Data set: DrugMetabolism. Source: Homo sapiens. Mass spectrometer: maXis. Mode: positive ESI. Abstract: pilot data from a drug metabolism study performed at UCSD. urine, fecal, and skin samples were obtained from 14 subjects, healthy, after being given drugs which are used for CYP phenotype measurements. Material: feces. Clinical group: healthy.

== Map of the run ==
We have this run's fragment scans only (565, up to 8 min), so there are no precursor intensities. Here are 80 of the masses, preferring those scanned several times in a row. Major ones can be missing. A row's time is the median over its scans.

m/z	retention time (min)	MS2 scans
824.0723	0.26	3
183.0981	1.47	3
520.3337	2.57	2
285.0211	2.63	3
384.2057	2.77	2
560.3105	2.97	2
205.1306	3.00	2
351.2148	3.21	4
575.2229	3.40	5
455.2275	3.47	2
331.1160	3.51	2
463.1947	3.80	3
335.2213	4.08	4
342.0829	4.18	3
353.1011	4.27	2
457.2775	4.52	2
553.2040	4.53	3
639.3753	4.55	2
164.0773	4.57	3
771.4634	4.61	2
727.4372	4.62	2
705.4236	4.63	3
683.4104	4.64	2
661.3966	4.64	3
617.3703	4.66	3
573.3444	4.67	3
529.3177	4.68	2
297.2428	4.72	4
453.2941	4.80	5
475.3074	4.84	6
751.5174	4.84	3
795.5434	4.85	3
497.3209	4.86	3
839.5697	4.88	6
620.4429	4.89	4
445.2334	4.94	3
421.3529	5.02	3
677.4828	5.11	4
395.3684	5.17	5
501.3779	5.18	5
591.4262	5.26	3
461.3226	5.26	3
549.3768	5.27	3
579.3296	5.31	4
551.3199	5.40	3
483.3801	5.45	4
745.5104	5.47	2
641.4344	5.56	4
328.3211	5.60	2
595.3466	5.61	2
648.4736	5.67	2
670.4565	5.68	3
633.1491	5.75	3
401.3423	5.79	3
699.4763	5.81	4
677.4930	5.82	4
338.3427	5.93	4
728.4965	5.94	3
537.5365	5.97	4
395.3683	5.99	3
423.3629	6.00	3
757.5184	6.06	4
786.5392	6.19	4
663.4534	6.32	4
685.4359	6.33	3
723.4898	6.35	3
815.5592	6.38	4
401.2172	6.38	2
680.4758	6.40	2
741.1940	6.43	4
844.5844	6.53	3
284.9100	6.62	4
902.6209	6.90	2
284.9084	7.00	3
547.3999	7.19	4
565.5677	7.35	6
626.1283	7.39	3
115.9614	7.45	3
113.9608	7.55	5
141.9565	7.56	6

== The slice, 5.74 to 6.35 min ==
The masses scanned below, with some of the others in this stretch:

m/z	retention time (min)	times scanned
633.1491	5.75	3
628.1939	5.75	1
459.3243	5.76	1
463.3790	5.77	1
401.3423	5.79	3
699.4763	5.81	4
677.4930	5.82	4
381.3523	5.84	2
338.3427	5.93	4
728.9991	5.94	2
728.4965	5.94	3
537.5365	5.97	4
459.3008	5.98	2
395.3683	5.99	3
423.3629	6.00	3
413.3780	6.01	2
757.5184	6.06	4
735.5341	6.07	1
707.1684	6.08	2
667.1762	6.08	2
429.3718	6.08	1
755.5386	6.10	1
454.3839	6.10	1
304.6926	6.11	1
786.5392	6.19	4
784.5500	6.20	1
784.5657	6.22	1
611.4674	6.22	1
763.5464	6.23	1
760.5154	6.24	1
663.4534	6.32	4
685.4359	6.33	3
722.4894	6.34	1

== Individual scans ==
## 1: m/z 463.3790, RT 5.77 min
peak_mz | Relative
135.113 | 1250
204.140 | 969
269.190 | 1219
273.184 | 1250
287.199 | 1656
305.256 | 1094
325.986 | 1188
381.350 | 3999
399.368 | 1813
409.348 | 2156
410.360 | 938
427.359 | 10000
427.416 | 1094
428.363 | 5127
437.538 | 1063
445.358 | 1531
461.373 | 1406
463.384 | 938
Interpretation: Ion formula probably C29H51O4+. Likely class: Steroids and steroid derivatives.
Peak assignments:
- 381.350 = C28H45+
- 409.348 = C29H45O+ (3 H2O lost)
- 427.359 = C29H47O2+ (2 H2O lost)

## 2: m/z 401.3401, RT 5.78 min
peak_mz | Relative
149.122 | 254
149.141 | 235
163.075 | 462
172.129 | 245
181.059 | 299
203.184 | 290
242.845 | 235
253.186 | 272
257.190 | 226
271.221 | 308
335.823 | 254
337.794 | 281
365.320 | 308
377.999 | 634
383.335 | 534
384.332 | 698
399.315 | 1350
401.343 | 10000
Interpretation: The ion is C27H45O2+. This scan alone may not settle the call.

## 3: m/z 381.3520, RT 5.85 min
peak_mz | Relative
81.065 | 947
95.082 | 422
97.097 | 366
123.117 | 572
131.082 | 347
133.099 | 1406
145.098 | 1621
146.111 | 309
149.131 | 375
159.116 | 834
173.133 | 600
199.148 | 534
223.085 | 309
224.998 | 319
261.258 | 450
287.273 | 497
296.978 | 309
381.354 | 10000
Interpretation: Ion formula probably C28H45+.

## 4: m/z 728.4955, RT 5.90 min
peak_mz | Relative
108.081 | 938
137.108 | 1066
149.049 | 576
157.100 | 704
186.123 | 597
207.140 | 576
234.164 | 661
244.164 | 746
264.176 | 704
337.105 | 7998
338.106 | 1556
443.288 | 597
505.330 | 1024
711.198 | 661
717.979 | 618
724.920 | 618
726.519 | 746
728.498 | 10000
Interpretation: Small ions: 137.108 C8H13N2+, 108.081 C7H10N+. Formula: undetermined. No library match.

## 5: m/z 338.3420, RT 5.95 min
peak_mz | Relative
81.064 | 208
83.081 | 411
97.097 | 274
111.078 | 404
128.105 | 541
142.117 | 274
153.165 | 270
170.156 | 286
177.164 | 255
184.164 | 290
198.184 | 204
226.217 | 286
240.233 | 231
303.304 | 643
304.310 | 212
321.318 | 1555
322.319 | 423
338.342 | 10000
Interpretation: The ion is C22H44NO+.

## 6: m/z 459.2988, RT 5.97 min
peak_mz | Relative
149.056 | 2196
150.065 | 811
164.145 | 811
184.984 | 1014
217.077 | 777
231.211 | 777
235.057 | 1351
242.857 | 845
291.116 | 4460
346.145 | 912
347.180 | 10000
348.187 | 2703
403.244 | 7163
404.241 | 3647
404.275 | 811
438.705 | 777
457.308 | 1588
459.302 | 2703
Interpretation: The ion is C28H44O3P+. This scan alone may not settle the call.

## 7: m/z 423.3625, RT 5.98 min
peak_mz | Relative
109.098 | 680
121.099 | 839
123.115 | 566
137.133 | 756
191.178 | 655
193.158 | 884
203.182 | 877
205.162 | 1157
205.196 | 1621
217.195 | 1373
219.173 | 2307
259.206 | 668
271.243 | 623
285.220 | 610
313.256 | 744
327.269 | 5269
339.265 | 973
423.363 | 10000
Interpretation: C30H47O+; most likely C30H46O as [M+H]+. No structure assigned.
Peak assignments:
- 121.099 = C9H13+
- 123.115 = C9H15+
- 137.133 = C10H17+
- 191.178 = C14H23+
- 193.158 = C13H21O+
- 205.196 = C15H25+
- 217.195 = C16H25+
- 219.173 = C15H23O+
- 259.206 = C18H27O+
- 271.243 = C20H31+
- 285.220 = C20H29O+
- 327.269 = C23H35O+ (C7H12 lost)
- 339.265 = C24H35O+ (C6H12 lost)
- 423.363 = precursor

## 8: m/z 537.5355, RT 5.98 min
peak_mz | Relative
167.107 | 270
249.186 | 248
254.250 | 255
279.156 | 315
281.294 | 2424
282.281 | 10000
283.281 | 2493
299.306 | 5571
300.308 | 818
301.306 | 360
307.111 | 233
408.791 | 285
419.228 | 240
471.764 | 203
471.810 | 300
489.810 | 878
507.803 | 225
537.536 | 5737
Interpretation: Tentatively N-[2-(hexadecanoylamino)ethyl]hexadecanamide, CCCCCCCCCCCCCCCC(=O)NCCNC(=O)CCCCCCCCCCCCCCC or a related isomer (C34H68N2O2, [M+H]+). Likely class: Fatty Acyls.
Peak assignments:
- 281.294 = C18H37N2+
- 282.281 = C18H36NO+
- 299.306 = C18H39N2O+
- 537.536 = precursor

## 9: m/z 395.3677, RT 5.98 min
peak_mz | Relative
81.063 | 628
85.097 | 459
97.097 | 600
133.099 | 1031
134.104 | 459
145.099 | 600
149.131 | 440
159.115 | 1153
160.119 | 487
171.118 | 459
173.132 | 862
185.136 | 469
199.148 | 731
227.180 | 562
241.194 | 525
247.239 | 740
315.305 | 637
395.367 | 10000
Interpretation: Ion formula probably C29H47+.

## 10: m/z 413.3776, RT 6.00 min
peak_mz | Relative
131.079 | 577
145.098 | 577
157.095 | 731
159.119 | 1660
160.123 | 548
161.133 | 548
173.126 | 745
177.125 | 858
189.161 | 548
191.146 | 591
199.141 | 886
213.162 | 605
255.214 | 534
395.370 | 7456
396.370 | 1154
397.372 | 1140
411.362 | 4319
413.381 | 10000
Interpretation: Ion formula probably C29H49O+.

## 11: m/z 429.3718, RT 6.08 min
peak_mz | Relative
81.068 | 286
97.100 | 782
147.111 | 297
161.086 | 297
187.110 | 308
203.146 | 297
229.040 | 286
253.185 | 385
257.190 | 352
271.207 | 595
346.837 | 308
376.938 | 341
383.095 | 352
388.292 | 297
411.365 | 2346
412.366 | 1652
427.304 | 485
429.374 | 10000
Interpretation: Ion formula probably C29H49O2+.

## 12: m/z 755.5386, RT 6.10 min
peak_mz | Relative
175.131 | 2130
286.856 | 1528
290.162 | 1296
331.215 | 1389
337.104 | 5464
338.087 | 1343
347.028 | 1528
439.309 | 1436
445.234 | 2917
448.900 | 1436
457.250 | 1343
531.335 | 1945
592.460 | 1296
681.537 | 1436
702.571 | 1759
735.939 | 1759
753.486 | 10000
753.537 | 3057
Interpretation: Precursor loses C2H2O3 to 681.537. Formula: undetermined. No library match.

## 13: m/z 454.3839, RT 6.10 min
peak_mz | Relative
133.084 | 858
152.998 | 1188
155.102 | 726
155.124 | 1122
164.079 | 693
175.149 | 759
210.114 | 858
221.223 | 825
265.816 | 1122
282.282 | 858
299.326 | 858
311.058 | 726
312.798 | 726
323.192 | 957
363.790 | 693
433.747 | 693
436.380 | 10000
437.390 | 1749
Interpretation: Ion formula probably C27H52NO4+. This scan alone may not settle the call.
Peak assignments:
- 175.149 = C13H19+
- 210.114 = C11H16NO3+
- 436.380 = C27H50NO3+ (H2O lost)

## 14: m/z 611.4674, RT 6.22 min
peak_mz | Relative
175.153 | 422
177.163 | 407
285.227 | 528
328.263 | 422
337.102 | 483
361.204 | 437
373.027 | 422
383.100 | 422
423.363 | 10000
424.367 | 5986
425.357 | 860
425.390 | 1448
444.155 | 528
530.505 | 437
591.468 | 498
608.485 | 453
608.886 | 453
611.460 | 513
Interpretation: C39H63O5+; most likely C39H62O5 as [M+H]+. No structure assigned. Likely class: Prenol lipids. This scan alone may not settle the call.
Peak assignments:
- 177.163 = C13H21+
- 423.363 = C30H47O+
- 425.357 = C26H49O4+
- 611.460 = precursor

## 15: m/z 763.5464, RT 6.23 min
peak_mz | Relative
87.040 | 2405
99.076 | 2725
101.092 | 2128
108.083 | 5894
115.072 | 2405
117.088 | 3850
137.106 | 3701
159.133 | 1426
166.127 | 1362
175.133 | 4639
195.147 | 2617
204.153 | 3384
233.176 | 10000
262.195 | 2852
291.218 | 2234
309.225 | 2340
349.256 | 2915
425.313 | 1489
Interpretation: Ion formula probably C43H76N2O7P+. This scan alone may not settle the call.

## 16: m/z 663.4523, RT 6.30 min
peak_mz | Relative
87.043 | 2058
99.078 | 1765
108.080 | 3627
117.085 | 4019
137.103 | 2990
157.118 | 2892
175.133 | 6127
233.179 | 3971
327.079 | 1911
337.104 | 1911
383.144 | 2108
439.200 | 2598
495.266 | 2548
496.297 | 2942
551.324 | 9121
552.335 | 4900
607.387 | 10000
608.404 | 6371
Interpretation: The ion is C42H64O4P+. This scan alone may not settle the call.

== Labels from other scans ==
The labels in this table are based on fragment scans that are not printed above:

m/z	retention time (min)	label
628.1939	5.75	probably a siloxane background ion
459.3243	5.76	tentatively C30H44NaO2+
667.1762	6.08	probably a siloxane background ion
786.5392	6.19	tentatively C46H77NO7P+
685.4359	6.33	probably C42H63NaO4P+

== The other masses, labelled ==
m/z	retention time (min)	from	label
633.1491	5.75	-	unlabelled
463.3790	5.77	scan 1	tentatively C29H51O4+
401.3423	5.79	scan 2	probably C27H45O2+
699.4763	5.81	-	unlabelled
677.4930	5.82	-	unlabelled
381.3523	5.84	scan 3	tentatively C28H45+
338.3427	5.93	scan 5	probably C22H44NO+
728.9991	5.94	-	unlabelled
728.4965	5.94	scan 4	unlabelled
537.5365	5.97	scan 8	tentatively N-[2-(hexadecanoylamino)ethyl]hexadecanamide or an isomer, C34H68N2O2 [M+H]+, usually a lab contaminant
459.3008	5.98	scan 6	probably C28H44O3P+
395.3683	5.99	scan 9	tentatively C29H47+
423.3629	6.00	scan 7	probably C30H46O [M+H]+
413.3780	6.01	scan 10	tentatively C29H49O+
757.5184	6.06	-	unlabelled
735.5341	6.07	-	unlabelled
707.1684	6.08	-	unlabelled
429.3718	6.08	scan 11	tentatively C29H49O2+
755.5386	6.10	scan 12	unlabelled
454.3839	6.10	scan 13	tentatively C27H52NO4+
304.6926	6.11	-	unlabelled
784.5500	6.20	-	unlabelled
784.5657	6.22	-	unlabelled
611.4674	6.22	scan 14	probably C39H62O5 [M+H]+
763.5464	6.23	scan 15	tentatively C43H76N2O7P+
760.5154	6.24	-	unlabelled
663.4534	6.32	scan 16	probably C42H64O4P+
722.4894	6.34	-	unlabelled